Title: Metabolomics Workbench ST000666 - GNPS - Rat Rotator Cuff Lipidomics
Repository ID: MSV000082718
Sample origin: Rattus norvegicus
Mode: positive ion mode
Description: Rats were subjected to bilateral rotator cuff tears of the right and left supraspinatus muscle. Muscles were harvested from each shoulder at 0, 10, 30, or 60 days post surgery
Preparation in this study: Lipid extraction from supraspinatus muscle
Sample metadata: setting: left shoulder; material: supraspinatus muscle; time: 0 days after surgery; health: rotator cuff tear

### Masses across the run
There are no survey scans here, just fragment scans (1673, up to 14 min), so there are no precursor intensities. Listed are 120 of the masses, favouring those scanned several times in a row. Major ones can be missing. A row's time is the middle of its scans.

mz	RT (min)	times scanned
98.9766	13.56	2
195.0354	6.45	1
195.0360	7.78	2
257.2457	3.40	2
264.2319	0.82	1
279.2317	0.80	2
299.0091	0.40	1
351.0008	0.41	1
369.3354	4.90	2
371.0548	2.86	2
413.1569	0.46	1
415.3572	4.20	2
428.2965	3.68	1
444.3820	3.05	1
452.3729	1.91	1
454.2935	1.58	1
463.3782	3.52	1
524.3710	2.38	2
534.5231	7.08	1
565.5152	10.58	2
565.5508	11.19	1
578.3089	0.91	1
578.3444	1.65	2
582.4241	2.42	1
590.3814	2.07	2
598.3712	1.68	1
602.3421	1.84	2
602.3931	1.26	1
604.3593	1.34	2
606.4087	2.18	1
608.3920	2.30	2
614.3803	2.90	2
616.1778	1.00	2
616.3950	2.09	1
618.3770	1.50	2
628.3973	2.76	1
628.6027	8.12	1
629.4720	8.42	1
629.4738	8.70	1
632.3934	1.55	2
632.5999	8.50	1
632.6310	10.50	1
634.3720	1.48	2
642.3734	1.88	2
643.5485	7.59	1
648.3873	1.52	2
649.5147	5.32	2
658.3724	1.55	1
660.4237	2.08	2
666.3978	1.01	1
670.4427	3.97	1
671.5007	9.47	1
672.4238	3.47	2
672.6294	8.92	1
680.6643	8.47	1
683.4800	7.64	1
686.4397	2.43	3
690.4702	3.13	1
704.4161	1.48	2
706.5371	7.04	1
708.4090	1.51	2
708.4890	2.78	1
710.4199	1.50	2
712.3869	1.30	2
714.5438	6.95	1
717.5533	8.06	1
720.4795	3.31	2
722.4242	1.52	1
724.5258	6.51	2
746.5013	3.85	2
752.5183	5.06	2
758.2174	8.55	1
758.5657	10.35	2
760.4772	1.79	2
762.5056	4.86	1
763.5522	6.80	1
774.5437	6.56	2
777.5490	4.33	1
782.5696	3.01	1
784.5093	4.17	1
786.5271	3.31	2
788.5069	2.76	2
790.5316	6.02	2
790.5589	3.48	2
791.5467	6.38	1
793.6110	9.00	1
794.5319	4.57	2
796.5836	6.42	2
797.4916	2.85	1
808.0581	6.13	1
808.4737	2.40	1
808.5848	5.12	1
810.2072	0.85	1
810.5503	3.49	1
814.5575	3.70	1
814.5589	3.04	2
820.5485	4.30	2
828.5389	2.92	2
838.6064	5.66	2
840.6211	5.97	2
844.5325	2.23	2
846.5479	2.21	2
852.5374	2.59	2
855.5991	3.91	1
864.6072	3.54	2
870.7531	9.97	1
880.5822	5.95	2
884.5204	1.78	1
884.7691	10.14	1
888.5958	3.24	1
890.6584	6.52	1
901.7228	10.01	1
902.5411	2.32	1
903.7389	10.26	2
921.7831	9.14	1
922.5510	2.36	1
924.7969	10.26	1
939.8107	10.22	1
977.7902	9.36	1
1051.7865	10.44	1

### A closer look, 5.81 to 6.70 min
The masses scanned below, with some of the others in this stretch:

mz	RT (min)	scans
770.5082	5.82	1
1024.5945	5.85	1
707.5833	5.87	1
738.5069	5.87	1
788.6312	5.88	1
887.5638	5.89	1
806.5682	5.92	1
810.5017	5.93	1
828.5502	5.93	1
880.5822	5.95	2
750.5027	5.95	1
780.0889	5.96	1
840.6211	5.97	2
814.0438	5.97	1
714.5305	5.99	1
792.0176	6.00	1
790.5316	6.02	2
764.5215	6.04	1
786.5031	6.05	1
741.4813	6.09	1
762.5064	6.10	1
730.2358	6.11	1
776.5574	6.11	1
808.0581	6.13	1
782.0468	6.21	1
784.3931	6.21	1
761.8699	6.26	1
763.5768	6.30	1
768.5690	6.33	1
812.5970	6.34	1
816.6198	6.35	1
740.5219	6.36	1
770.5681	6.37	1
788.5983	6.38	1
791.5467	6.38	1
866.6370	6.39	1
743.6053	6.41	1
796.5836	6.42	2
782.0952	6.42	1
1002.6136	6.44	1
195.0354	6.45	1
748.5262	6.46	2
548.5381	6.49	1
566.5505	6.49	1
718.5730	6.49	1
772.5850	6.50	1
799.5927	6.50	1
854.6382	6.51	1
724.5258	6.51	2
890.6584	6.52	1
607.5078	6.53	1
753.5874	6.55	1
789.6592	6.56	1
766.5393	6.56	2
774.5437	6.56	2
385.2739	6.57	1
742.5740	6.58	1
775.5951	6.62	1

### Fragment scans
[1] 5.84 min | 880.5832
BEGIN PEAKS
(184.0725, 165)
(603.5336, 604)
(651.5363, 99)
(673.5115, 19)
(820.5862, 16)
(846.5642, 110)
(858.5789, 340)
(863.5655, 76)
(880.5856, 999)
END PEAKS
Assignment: Best ion formula, uncertain: C45H87NO13P+. Confidence 0.86.
Peak formulas, by exact mass: m/z 603.5336 C39H71O4+; m/z 846.5642 C45H83O12P+•; m/z 863.5655 C45H84O13P+; m/z 880.5856 C45H87NO13P+ precursor

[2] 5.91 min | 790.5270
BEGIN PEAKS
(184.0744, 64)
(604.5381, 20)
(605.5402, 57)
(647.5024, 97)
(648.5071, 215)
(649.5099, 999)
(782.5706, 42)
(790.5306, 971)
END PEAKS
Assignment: Best ion formula, uncertain: C45H75NO8P+. What was isolated is the M+2 isotope of that ion. Confidence 0.70.

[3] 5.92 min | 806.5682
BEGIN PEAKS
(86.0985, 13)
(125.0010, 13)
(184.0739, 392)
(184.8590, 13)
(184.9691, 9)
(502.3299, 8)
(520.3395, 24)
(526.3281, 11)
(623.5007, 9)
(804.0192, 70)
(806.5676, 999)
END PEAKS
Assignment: Level 3: PC 38:6 | C46H80NO8P | [M+H]+. Sum composition; the individual chains are not resolved.
Peak formulas, by exact mass: m/z 520.3395 C26H51NO7P+; m/z 806.5676 C46H81NO8P+ precursor

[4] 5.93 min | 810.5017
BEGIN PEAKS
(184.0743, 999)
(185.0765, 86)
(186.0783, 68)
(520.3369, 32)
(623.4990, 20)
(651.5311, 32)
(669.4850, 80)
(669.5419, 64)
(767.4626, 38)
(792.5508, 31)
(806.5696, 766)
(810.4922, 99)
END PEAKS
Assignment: Best ion formula, uncertain: C45H74NNaO8P+. Confidence 0.86. Likely class: Glycerophospholipids. This ion alone may not settle the call.
Peak formulas, by exact mass: m/z 669.4850 C43H66NaO4+

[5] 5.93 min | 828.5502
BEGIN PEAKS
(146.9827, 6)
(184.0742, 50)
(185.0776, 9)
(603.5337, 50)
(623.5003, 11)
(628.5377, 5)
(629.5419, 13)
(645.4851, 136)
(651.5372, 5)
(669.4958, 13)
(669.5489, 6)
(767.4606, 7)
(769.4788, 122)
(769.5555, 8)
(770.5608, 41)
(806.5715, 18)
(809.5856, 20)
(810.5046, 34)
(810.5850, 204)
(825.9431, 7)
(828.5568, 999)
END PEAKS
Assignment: Elutes with scan 3, and together they fit one molecule, C46H80NO8P, as [M+H]+ there and [M+Na]+ here. The ion is then C46H80NNaO8P+.
Peak formulas, by exact mass: m/z 669.4958 C40H71NaO4P+; m/z 769.4788 C43H71NaO8P+; m/z 828.5568 C46H80NNaO8P+ precursor

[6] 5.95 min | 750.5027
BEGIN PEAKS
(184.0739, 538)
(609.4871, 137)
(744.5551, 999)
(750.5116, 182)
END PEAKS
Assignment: Best ion formula, uncertain: C42H73NO8P+. Much of the strong signal is not assigned to this ion.

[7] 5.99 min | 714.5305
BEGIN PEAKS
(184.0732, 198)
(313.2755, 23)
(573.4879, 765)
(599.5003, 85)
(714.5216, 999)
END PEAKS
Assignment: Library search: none. Tentative formulas, best first: C43H72NO7+, score 0.57. If C43H72NO7+: peaks explained: 599.5003 C39H67O4+, 573.4879 C37H65O4+.

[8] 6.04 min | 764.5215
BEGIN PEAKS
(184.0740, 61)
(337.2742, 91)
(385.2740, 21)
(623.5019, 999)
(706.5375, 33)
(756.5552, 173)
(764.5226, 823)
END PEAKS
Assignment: Composition C43H75NO8P+; not identified further.

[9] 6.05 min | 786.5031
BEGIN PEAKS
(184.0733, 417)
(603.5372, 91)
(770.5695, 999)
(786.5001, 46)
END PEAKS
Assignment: Composition C43H74NNaO8P+; not identified further. This ion alone may not settle the call. Much of the strong signal is not assigned to this ion.

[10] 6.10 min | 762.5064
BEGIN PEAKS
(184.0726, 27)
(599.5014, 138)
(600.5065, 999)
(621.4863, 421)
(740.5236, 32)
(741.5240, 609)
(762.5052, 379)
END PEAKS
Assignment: PE 38:7, C43H72NO8P, [M+H]+; phosphatidylethanolamine by its class-specific fragments. Sum composition; the individual chains are not resolved.
Peak formulas, by exact mass: m/z 599.5014 C39H67O4+; m/z 762.5052 C43H73NO8P+ precursor

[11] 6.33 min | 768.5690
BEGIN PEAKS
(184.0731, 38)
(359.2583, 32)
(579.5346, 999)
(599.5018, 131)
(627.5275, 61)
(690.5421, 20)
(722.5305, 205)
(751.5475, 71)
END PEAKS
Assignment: Composition C40H83NO10P+; not identified further. Confidence 0.99.
Peak formulas, by exact mass: m/z 579.5346 C37H71O4+; m/z 599.5018 C39H67O4+; m/z 722.5305 C38H77NO9P+; m/z 751.5475 C40H80O10P+

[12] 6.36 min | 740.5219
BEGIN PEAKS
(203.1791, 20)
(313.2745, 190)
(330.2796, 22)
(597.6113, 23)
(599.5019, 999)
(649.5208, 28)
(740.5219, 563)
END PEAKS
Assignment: Level 3: PE 36:4 | C41H74NO8P | [M+H]+. Only the total of carbons and double bonds is known.
Peak formulas, by exact mass: m/z 313.2745 C19H37O3+; m/z 599.5019 C39H67O4+; m/z 740.5219 C41H75NO8P+ precursor

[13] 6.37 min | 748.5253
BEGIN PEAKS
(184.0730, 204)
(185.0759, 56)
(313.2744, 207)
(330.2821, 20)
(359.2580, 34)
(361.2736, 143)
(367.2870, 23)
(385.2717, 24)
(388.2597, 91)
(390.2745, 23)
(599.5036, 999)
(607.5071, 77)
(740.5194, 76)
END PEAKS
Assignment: Composition C43H75NO7P+; not identified further. Confidence 0.98. Likely class: Glycerophospholipids.
Peak formulas, by exact mass: m/z 313.2744 C19H37O3+; m/z 361.2736 C23H37O3+; m/z 388.2597 C20H39NO4P+; m/z 599.5036 C39H67O4+

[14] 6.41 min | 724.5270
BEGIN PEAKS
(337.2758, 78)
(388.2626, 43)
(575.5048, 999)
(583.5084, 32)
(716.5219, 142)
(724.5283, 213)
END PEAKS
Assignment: Best ion formula, uncertain: C41H75NO7P+. Confidence 0.81.
Peak formulas, by exact mass: m/z 575.5048 C37H67O4+; m/z 724.5283 C41H75NO7P+ precursor

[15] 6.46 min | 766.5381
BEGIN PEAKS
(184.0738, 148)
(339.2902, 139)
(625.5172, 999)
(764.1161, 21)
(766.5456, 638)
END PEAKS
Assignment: The ion is best explained as C43H77NO8P+.
Peak formulas, by exact mass: m/z 339.2902 C21H39O3+; m/z 766.5456 C43H77NO8P+ precursor

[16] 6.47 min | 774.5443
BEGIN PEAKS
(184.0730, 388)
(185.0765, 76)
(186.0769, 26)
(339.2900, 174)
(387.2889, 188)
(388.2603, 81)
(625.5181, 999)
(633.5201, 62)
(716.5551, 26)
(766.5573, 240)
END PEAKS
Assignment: Best ion formula, uncertain: C45H77NO7P+.

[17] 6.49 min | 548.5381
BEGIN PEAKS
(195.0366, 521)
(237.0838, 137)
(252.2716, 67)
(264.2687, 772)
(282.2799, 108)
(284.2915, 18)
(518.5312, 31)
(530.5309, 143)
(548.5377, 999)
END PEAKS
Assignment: Best ion formula, uncertain: C36H70NO2+. Confidence 0.81. Likely class: Sphingolipids.
Peak formulas, by exact mass: m/z 264.2687 C18H34N+; m/z 282.2799 C18H36NO+; m/z 518.5312 C35H68NO+; m/z 530.5309 C36H68NO+; m/z 548.5377 C36H70NO2+ precursor

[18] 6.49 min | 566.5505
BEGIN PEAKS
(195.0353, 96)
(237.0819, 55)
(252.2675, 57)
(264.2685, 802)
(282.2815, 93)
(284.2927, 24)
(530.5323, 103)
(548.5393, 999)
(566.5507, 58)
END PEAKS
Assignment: Lipid: Cer 18:1;O2/18:0 (C36H71NO3, [M+H]+).
Peak formulas, by exact mass: m/z 252.2675 C17H34N+; m/z 264.2685 C18H34N+; m/z 530.5323 C36H68NO+; m/z 548.5393 C36H70NO2+; m/z 566.5507 C36H72NO3+ precursor

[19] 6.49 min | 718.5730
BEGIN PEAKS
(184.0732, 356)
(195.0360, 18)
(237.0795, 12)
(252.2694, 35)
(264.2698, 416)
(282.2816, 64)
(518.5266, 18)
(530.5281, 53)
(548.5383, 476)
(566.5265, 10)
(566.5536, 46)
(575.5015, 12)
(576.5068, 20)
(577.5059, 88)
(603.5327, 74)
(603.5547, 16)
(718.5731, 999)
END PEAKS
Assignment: Level 3: PC O-32:1 | C40H80NO7P | [M+H]+.
Peak formulas, by exact mass: m/z 252.2694 C17H34N+; m/z 264.2698 C18H34N+; m/z 530.5281 C36H68NO+; m/z 548.5383 C36H70NO2+; m/z 566.5536 C36H72NO3+; m/z 603.5327 C39H71O4+; m/z 718.5731 C40H81NO7P+ precursor

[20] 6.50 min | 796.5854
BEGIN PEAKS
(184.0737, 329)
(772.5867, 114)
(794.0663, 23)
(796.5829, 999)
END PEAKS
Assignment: C45H83NO8P+; most likely C45H82NO8P as [M+H]+. No structure assigned. Confidence 0.81. Likely class: Glycerophospholipids.

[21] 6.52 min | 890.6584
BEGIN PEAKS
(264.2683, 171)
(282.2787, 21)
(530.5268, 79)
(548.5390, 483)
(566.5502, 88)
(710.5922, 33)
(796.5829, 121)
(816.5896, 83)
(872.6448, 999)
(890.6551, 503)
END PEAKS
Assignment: C48H92NO13+; most likely C48H91NO13 as [M+H]+. No structure assigned. Confidence 0.97. Likely class: Sphingolipids.
Peak formulas, by exact mass: m/z 264.2683 C18H34N+; m/z 530.5268 C36H68NO+; m/z 548.5390 C36H70NO2+; m/z 566.5502 C36H72NO3+; m/z 796.5829 C41H82NO13+; m/z 872.6448 C48H90NO12+; m/z 890.6551 C48H92NO13+ precursor

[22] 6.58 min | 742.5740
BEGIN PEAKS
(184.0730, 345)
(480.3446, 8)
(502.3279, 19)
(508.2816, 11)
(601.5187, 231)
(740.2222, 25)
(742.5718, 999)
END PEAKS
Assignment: ether phosphatidylcholine; PC O-34:3; C42H80NO7P; [M+H]+.
Peak formulas, by exact mass: m/z 502.3279 C26H49NO6P+; m/z 601.5187 C39H69O4+; m/z 742.5718 C42H81NO7P+ precursor

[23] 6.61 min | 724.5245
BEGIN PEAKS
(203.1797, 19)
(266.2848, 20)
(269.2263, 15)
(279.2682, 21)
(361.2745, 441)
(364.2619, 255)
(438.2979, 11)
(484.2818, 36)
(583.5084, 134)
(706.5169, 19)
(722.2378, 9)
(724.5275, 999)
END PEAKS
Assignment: Composition C41H75NO7P+; not identified further. Confidence 1.00. Likely class: Glycerophospholipids.
Peak formulas, by exact mass: m/z 203.1797 C15H23+; m/z 266.2848 C18H36N+; m/z 279.2682 C19H35O+; m/z 361.2745 C23H37O3+; m/z 484.2818 C25H43NO6P+; m/z 583.5084 C39H67O3+; m/z 706.5169 C41H73NO6P+; m/z 724.5275 C41H75NO7P+ precursor

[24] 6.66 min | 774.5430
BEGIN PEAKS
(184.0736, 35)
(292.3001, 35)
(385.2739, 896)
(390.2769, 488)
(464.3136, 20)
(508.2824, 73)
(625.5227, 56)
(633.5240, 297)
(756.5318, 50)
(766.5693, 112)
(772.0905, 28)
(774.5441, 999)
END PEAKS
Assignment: C45H77NO7P+; most likely C45H76NO7P as [M+H]+. No structure assigned. Confidence 1.00.
Peak formulas, by exact mass: m/z 385.2739 C25H37O3+; m/z 390.2769 C20H41NO4P+; m/z 508.2824 C27H43NO6P+; m/z 633.5240 C43H69O3+; m/z 756.5318 C45H75NO6P+; m/z 774.5441 C45H77NO7P+ precursor

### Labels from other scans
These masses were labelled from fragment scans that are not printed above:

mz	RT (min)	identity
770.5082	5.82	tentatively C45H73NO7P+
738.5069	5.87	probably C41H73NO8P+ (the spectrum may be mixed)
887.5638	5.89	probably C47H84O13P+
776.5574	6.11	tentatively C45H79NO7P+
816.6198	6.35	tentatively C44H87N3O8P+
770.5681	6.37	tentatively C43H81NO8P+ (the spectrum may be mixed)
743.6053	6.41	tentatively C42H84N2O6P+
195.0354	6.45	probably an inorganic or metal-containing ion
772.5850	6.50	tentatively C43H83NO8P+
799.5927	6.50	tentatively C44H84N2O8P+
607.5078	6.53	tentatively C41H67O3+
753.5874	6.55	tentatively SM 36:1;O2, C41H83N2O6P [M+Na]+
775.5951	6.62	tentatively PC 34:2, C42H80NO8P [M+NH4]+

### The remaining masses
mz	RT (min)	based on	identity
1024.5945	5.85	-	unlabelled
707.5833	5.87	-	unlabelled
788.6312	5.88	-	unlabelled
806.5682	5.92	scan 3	PC 38:6, C46H80NO8P [M+H]+
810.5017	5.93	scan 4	tentatively C45H74NNaO8P+
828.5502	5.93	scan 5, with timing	probably [M+Na]+ of the molecule that gives 806.5682 (PC 38:6)
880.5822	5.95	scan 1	tentatively C45H87NO13P+
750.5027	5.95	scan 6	tentatively C42H73NO8P+ (the spectrum may be mixed)
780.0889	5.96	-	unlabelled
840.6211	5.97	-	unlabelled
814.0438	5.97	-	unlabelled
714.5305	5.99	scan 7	unlabelled
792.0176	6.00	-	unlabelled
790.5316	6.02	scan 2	perhaps an isotope peak of C45H75NO8P+
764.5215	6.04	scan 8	probably C43H75NO8P+
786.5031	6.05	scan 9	probably C43H74NNaO8P+ (the spectrum may be mixed)
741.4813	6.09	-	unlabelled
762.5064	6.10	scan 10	PE 38:7, C43H72NO8P [M+H]+
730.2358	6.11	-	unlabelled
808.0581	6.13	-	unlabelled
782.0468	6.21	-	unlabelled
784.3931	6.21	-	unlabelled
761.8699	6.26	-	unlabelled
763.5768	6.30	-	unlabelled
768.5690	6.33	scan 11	C40H83NO10P+
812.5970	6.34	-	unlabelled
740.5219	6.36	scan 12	PE 36:4, C41H74NO8P [M+H]+
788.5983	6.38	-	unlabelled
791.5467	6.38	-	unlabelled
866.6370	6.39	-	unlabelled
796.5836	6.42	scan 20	probably C45H82NO8P [M+H]+
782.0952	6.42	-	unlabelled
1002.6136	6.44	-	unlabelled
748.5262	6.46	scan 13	C43H75NO7P+
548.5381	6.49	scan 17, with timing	probably [M+H-H2O]+ of the molecule that gives 566.5505 (Cer 18:1;O2/18:0)
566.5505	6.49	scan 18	Cer 18:1;O2/18:0, C36H71NO3 [M+H]+
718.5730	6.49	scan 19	PC O-32:1, C40H80NO7P [M+H]+
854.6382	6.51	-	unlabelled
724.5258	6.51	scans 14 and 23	tentatively C41H75NO7P+
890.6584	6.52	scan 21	probably C48H91NO13 [M+H]+
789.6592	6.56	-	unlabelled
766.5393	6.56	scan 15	C43H77NO8P+
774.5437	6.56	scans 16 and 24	probably C45H76NO7P [M+H]+
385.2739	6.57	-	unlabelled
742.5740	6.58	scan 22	PC O-34:3, C42H80NO7P [M+H]+

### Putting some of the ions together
- At 5.92 min, 2 masses probably come from one molecule, PC 38:6 (C46H80NO8P): 806.5682 [M+H]+ and 828.5502 [M+Na]+.
- At 6.49 min, 2 masses probably come from one molecule, Cer 18:1;O2/18:0 (C36H71NO3): 566.5505 [M+H]+ and 548.5381 [M+H-H2O]+.